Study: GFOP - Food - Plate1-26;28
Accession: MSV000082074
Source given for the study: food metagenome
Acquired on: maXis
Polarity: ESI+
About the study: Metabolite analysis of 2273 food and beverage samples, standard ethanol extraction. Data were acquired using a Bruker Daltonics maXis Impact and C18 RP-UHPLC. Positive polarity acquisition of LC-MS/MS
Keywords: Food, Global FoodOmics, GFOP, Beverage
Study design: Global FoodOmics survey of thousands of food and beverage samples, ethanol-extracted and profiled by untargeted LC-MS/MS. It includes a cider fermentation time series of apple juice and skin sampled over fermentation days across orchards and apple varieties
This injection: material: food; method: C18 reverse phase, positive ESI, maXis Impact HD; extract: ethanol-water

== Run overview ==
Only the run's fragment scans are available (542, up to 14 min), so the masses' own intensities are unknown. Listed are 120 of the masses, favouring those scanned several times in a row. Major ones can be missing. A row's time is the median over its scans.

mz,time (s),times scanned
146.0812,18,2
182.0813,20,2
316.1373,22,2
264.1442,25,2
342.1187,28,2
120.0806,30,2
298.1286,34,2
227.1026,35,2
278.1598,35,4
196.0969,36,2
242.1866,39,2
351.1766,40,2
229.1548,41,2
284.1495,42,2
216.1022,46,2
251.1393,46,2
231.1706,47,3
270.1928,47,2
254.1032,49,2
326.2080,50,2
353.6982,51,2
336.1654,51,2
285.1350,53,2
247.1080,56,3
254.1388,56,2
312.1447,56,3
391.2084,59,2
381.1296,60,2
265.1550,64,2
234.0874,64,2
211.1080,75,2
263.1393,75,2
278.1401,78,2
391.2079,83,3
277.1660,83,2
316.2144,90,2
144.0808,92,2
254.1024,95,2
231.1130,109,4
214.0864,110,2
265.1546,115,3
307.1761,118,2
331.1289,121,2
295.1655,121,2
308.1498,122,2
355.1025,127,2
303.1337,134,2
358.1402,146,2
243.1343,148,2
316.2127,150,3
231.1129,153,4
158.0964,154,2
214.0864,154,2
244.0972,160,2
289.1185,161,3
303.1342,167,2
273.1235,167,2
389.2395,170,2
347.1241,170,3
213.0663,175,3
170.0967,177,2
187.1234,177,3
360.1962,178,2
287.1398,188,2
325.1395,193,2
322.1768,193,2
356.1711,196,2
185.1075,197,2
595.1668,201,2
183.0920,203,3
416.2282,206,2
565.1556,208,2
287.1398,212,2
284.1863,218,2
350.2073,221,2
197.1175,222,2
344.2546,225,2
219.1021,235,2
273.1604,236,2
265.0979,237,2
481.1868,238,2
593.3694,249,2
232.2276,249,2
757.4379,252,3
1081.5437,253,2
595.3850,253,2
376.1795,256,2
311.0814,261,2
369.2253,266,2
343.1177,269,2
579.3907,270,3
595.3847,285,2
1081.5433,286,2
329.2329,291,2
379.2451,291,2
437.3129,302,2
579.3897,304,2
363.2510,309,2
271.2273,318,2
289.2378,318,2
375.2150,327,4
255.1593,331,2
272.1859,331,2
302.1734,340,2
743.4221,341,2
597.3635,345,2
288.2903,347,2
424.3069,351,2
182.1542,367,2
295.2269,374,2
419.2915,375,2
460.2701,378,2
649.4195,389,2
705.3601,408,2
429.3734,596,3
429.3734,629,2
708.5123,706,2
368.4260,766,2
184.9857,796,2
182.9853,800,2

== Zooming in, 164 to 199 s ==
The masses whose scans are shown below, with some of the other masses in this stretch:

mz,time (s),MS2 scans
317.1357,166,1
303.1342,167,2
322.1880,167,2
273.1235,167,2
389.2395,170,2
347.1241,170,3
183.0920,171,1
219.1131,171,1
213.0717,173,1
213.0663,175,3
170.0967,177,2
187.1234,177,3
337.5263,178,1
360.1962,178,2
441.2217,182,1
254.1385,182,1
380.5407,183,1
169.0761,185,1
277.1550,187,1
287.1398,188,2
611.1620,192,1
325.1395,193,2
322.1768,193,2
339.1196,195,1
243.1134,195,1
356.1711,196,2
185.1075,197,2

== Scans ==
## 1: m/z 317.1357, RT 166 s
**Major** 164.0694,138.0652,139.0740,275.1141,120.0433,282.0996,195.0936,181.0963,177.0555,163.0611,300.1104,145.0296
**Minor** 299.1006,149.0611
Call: Best ion formula, uncertain: C14H17N6O3+. (p = 0.69).
Peak formulas, by exact mass: 300.1104 C14H14N5O3+; 299.1006 C14H13N5O3+•; 282.0996 C14H12N5O2+; 275.1141 C13H15N4O3+; 177.0555 C10H9O3+; 164.0694 C7H8N4O+•; 163.0611 C7H7N4O+; 139.0740 C6H9N3O+•; 120.0433 C5H4N4+•

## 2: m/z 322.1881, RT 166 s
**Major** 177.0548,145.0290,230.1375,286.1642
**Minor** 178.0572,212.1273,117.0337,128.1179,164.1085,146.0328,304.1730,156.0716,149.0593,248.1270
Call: Candidate ion formulas, none certain: C15H24N5O3+, score 0.09. Fragments with one fitting formula: 128.1179 C6H14N3+.

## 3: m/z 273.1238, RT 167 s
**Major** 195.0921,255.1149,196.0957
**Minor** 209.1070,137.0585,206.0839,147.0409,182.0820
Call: Candidate ion formulas, none certain: C15H17N2O3+, score 0.96. The first would be C15H16N2O3 as [M+H]+.

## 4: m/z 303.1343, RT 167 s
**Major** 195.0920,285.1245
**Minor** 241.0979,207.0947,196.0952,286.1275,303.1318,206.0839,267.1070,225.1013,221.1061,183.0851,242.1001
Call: [M+H]+ of C16H18N2O4; best candidate, uncertain: Aspergillspin B, OCC(O)C(O)CC(O)c1nccc2c1[nH]c1ccccc12. (p = 0.62). Class: Harmala alkaloids.
Candidates for C16H18N2O4 [M+H]+, with the chance of each: 0.62 Aspergillspin B, OCC(O)C(O)CC(O)c1nccc2c1[nH]c1ccccc12; 0.38 something else
Peak formulas, by exact mass: 303.1318 C16H19N2O4+ (precursor); 285.1245 C16H17N2O3+; 241.0979 C14H13N2O2+; 195.0920 C13H11N2+

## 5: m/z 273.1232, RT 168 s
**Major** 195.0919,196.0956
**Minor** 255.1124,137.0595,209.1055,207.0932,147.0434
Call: [M+H]+ of C15H16N2O3; best candidate, uncertain: 4-(9H-Pyrido[3,4-b]indol-1-yl)-1,2,4-butanetriol, OCC(O)CC(O)c1nccc2c1[nH]c1ccccc12. (p = 0.54). Class: Harmala alkaloids.
Candidates for C15H16N2O3 [M+H]+, with the chance of each: 0.54 4-(9H-Pyrido[3,4-b]indol-1-yl)-1,2,4-butanetriol, OCC(O)CC(O)c1nccc2c1[nH]c1ccccc12; 0.03 Cc1cnc(C(O)C(O)CO)c2[nH]c3ccccc3c12 (in silico); 0.43 something else
Peak formulas, by exact mass: 255.1124 C15H15N2O2+; 195.0919 C13H11N2+

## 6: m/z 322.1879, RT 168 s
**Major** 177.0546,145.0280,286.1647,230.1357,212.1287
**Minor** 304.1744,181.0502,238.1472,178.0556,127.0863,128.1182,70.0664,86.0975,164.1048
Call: Fragments with one fitting formula: 128.1182 C6H14N3+, 127.0863 C6H11N2O+.

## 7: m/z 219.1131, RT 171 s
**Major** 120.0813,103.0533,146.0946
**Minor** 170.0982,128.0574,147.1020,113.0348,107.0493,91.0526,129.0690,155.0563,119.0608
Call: C12H15N2O2+; most likely C12H14N2O2 as [M+H]+. No structure assigned. (p = 0.92). Class: Carboxylic acids and derivatives. This scan alone may not settle the call.
Candidates for C12H14N2O2 [M+H]+, with the chance of each: 0.23 Cyclo(L-Phe-Ala), CC1NC(=O)C(Cc2ccccc2)NC1=O; 0.77 something else
Peak formulas, by exact mass: 129.0690 C10H9+; 120.0813 C8H10N+; 119.0608 C7H7N2+; 113.0348 C4H5N2O2+; 107.0493 C7H7O+

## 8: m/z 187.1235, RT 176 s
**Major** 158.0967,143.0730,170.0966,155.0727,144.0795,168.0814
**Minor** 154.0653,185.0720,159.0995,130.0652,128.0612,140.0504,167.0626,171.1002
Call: [M+H]+ of C12H14N2; best candidate, uncertain: Tetrahydroharman, CC1NCCc2c1[nH]c1ccccc21. (p = 0.63).
Candidates for C12H14N2 [M+H]+, with the chance of each: 0.63 Tetrahydroharman, CC1NCCc2c1[nH]c1ccccc21; 0.06 1-methyl-2,3,4,5-tetrahydro-1H-pyrido[4,3-b]indole, CC1NCCc2[nH]c3ccccc3c21; 0.31 something else
Peak formulas, by exact mass: 170.0966 C12H12N+; 158.0967 C11H12N+; 155.0727 C11H9N+•; 143.0730 C10H9N+•; 130.0652 C9H8N+

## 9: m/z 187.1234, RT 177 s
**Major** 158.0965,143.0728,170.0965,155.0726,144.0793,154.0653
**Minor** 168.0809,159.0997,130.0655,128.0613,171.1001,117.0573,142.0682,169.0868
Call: [M+H]+ of C12H14N2; best candidate, uncertain: Tetrahydroharman, CC1NCCc2c1[nH]c1ccccc21. (p = 0.63).
Candidates for C12H14N2 [M+H]+, with the chance of each: 0.63 Tetrahydroharman, CC1NCCc2c1[nH]c1ccccc21; 0.06 1-methyl-2,3,4,5-tetrahydro-1H-pyrido[4,3-b]indole, CC1NCCc2[nH]c3ccccc3c21; 0.31 something else
Peak formulas, by exact mass: 170.0965 C12H12N+; 158.0965 C11H12N+; 155.0726 C11H9N+•; 143.0728 C10H9N+•; 130.0655 C9H8N+

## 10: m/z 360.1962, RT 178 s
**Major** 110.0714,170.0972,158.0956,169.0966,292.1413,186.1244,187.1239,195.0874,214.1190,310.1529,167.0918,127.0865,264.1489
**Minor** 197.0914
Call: Fragments with one fitting formula: 170.0972 C12H12N+, 167.0918 C6H15O5+, 127.0865 C6H11N2O+, 110.0714 C5H8N3+. Often a marker: 110.0714 (histidine immonium); isomers are possible.

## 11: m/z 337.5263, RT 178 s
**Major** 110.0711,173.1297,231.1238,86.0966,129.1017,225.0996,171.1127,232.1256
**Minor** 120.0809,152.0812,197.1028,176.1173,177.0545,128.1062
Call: Fragments with one fitting formula: 120.0809 C8H10N+, 110.0711 C5H8N3+, 86.0966 C5H12N+. Often a marker: 110.0711 (histidine immonium), 86.0966 (leucine or isoleucine immonium); isomers are possible.

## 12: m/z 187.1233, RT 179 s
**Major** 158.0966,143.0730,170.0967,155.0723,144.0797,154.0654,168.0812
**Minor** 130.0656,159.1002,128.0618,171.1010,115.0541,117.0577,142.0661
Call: [M+H]+ of C12H14N2; best candidate, uncertain: Tetrahydroharman, CC1NCCc2c1[nH]c1ccccc21. (p = 0.63).
Candidates for C12H14N2 [M+H]+, with the chance of each: 0.63 Tetrahydroharman, CC1NCCc2c1[nH]c1ccccc21; 0.06 1-methyl-2,3,4,5-tetrahydro-1H-pyrido[4,3-b]indole, CC1NCCc2[nH]c3ccccc3c21; 0.31 something else
Peak formulas, by exact mass: 170.0967 C12H12N+; 158.0966 C11H12N+; 155.0723 C11H9N+•; 143.0730 C10H9N+•; 130.0656 C9H8N+; 115.0541 C9H7+

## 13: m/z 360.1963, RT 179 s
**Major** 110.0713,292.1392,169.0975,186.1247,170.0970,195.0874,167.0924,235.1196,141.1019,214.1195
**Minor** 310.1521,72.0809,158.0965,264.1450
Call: Fragments with one fitting formula: 170.0970 C12H12N+, 169.0975 C8H13N2O2+, 158.0965 C11H12N+, 110.0713 C5H8N3+, 72.0809 C4H10N+. Often a marker: 110.0713 (histidine immonium); isomers are possible.

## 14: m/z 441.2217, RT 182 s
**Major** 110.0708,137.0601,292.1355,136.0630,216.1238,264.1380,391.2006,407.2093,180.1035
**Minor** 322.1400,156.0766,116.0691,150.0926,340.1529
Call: Fragments with one fitting formula: 156.0766 C6H10N3O2+, 110.0708 C5H8N3+. Often a marker: 110.0708 (histidine immonium); isomers are possible.

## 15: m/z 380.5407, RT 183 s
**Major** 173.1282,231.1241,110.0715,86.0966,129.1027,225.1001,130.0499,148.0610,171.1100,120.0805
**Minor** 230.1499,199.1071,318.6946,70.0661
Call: Fragments with one fitting formula: 130.0499 C5H8NO3+, 129.1027 C6H13N2O+, 120.0805 C8H10N+, 110.0715 C5H8N3+, 86.0966 C5H12N+. Often a marker: 120.0805 (phenylalanine immonium), 110.0715 (histidine immonium), 86.0966 (leucine or isoleucine immonium); isomers are possible.

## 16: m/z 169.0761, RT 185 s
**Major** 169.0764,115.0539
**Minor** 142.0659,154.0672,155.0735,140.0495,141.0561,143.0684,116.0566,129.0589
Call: C11H9N2+; most likely C11H8N2 as [M+H]+. No structure assigned. (p = 0.98).
Candidates for C11H8N2 [M+H]+, with the chance of each: 0.17 Norharman, c1ccc2c(c1)[nH]c1cnccc12; 0.07 Carboline, c1ccc2c(c1)[nH]c1ncccc12; 0.05 1H-perimidine, C1=Nc2cccc3cccc(c23)N1; 0.71 something else
Peak formulas, by exact mass: 169.0764 C11H9N2+ (precursor); 142.0659 C10H8N+; 140.0495 C10H6N+; 115.0539 C9H7+

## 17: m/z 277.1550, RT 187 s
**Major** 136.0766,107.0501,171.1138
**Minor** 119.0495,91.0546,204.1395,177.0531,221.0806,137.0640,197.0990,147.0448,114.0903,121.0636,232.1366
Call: Tentatively Cyclo(Tyr-Leu), CC(C)CC1NC(=O)C(Cc2ccc(O)cc2)NC1=O or a related isomer (C15H20N2O3, [M+H]+). (p = 0.62). Class: Carboxylic acids and derivatives. This scan alone may not settle the call.
Candidates for C15H20N2O3 [M+H]+, with the chance of each: 0.45 Cyclo(Tyr-Leu), CC(C)CC1NC(=O)C(Cc2ccc(O)cc2)NC1=O; 0.08 CCC(C)C1NC(=O)C(Cc2ccc(O)cc2)NC1=O; 0.47 something else
Peak formulas, by exact mass: 171.1138 C8H15N2O2+; 147.0448 C9H7O2+; 136.0766 C8H10NO+; 119.0495 C8H7O+; 107.0501 C7H7O+; 91.0546 C7H7+

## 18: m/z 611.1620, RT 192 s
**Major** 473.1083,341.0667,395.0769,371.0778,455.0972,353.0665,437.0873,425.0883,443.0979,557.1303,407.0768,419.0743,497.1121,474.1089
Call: The ion is C27H31O16+. (p = 1.00).
Peak formulas, by exact mass: 557.1303 C27H25O13+; 497.1121 C18H25O16+; 473.1083 C23H21O11+; 443.0979 C22H19O10+; 371.0778 C19H15O8+; 353.0665 C19H13O7+; 341.0667 C18H13O7+

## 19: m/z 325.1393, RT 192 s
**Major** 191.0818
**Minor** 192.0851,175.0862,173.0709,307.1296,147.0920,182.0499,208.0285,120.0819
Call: [M+H]+ of C15H20N2O6, probably Quinoxalinedione + 2Methyl +, Cc1cc2[nH]c(=O)c(=O)n(CC(O)C(O)C(O)CO)c2cc1C. (p = 0.78). Class: Diazanaphthalenes.
Candidates for C15H20N2O6 [M+H]+, with the chance of each: 0.78 Quinoxalinedione + 2Methyl +, Cc1cc2[nH]c(=O)c(=O)n(CC(O)C(O)C(O)CO)c2cc1C; 0.05 Cc1cc2[nH]c(=O)c(=O)[nH]c2c(CC(O)C(O)C(O)CO)c1C; 0.17 something else
Peak formulas, by exact mass: 307.1296 C15H19N2O5+; 191.0818 C10H11N2O2+ (piece *n1c(=O)c(=O)[nH]c2cc(C)c(C)cc21); 175.0862 C10H11N2O+; 173.0709 C10H9N2O+; 147.0920 C9H11N2+

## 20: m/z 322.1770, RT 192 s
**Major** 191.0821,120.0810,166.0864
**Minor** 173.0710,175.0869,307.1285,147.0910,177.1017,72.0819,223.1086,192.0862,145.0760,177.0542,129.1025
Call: C16H24N3O4+; most likely C16H23N3O4 as [M+H]+. No structure assigned. This scan alone may not settle the call. (p = 0.77).
Candidates for C16H23N3O4 [M+H]+, with the chance of each: 0.43 Val-Gly-Phe, CC(C)C(N)C(=O)NCC(=O)NC(Cc1ccccc1)C(=O)O; 0.57 something else
Peak formulas, by exact mass: 223.1086 C11H15N2O3+; 191.0821 C10H11N2O2+; 177.1017 C10H13N2O+; 175.0869 C10H11N2O+; 173.0710 C10H9N2O+; 166.0864 C9H12NO2+; 147.0910 C9H11N2+; 120.0810 C8H10N+

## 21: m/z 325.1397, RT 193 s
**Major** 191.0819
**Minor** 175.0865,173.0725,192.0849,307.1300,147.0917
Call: [M+H]+ of C15H20N2O6, probably Quinoxalinedione + 2Methyl +, Cc1cc2[nH]c(=O)c(=O)n(CC(O)C(O)C(O)CO)c2cc1C. (p = 0.78).
Candidates for C15H20N2O6 [M+H]+, with the chance of each: 0.78 Quinoxalinedione + 2Methyl +, Cc1cc2[nH]c(=O)c(=O)n(CC(O)C(O)C(O)CO)c2cc1C; 0.05 Cc1cc2[nH]c(=O)c(=O)[nH]c2c(CC(O)C(O)C(O)CO)c1C; 0.17 something else
Peak formulas, by exact mass: 307.1300 C15H19N2O5+; 191.0819 C10H11N2O2+ (piece *n1c(=O)c(=O)[nH]c2cc(C)c(C)cc21); 175.0865 C10H11N2O+; 147.0917 C9H11N2+

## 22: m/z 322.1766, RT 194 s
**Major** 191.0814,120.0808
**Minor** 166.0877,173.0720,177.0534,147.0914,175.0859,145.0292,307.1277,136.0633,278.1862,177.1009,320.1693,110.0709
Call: Tentatively Val-Gly-Phe, CC(C)C(N)C(=O)NCC(=O)NC(Cc1ccccc1)C(=O)O or a related isomer (C16H23N3O4, [M+H]+). This scan alone may not settle the call. (p = 0.51).
Peak formulas, by exact mass: 278.1862 C15H24N3O2+; 191.0814 C10H11N2O2+; 177.0534 C8H7N3O2+•; 175.0859 C10H11N2O+; 173.0720 C10H9N2O+; 147.0914 C9H11N2+; 145.0292 C9H5O2+; 120.0808 C8H10N+; 110.0709 C5H8N3+

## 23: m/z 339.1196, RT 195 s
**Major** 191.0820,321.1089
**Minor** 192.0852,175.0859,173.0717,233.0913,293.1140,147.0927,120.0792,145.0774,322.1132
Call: Best ion formula, uncertain: C18H20NaO5+. Another ion of the same compound would help confirm this.

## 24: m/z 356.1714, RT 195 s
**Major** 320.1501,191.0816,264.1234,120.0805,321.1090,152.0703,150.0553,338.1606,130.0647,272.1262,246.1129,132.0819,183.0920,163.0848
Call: Best ion formula, uncertain: C17H26NO7+. (p = 0.84).
Candidates for C17H25NO7 [M+H]+, with the chance of each: 0.14 Emiglitate, CCOC(=O)c1ccc(OCCN2CC(O)C(O)C(O)C2CO)cc1; 0.86 something else
Peak formulas, by exact mass: 338.1606 C17H24NO6+; 320.1501 C17H22NO5+; 272.1262 C13H20O6+•; 264.1234 C14H18NO4+; 246.1129 C14H16NO3+; 152.0703 C8H10NO2+; 150.0553 C8H8NO2+; 130.0647 C9H8N+; 120.0805 C8H10N+

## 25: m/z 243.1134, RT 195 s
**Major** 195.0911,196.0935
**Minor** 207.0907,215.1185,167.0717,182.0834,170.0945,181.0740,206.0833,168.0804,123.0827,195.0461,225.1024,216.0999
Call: C14H15N2O2+; most likely C14H14N2O2 as [M+H]+. No structure assigned. (p = 0.77).
Peak formulas, by exact mass: 225.1024 C14H13N2O+; 215.1185 C13H15N2O+; 195.0911 C13H11N2+; 168.0804 C12H10N+

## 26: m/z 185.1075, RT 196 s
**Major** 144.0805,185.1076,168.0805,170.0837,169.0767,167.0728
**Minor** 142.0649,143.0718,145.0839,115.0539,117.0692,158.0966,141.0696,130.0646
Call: The ion is C12H13N2+. (p = 1.00). Class: Harmala alkaloids.
Peak formulas, by exact mass: 185.1076 C12H13N2+ (precursor); 170.0837 C11H10N2+•; 169.0767 C11H9N2+; 168.0805 C12H10N+; 167.0728 C12H9N+•; 158.0966 C11H12N+; 144.0805 C10H10N+; 142.0649 C10H8N+; 141.0696 C11H9+; 130.0646 C9H8N+; 117.0692 C9H9+; 115.0539 C9H7+

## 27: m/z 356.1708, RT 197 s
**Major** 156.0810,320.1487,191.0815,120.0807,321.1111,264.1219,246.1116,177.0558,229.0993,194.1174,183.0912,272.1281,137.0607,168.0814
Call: Best ion formula, uncertain: C17H26NO7+. This scan alone may not settle the call.

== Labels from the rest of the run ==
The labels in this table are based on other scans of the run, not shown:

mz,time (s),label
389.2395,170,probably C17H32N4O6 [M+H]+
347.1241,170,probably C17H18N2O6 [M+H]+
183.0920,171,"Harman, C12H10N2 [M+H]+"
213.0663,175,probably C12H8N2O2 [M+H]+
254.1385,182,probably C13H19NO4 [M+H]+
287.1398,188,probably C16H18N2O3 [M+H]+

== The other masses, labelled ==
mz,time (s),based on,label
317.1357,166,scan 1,tentatively C14H17N6O3+
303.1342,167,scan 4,"tentatively Aspergillspin B, C16H18N2O4 [M+H]+"
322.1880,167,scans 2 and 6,unknown
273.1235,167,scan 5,"tentatively 4-(9H-Pyrido[3,4-b]indol-1-yl)-1,2,4-butanetriol, C15H16N2O3 [M+H]+"
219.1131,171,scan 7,probably C12H14N2O2 [M+H]+
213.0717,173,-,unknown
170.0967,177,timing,probably [M+H-NH3]+ of the molecule that gives 187.1234 (tentatively Tetrahydroharman)
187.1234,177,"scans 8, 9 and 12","tentatively Tetrahydroharman, C12H14N2 [M+H]+"
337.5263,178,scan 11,unknown
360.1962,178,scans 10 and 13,unknown
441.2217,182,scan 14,unknown
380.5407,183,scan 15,unknown
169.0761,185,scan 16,probably C11H8N2 [M+H]+
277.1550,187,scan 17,"tentatively Cyclo(Tyr-Leu) or an isomer, C15H20N2O3 [M+H]+"
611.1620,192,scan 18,C27H31O16+
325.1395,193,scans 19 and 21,"likely Quinoxalinedione + 2Methyl +, C15H20N2O6 [M+H]+"
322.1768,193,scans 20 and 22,"tentatively Val-Gly-Phe or an isomer, C16H23N3O4 [M+H]+"
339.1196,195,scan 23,tentatively C18H20NaO5+
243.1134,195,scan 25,probably C14H14N2O2 [M+H]+
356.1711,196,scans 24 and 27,tentatively C17H26NO7+
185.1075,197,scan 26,C12H13N2+

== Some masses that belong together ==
- At 177 s, 2 masses probably come from one molecule, tentatively Tetrahydroharman (C12H14N2): 187.1234 [M+H]+ and 170.0967 [M+H-NH3]+.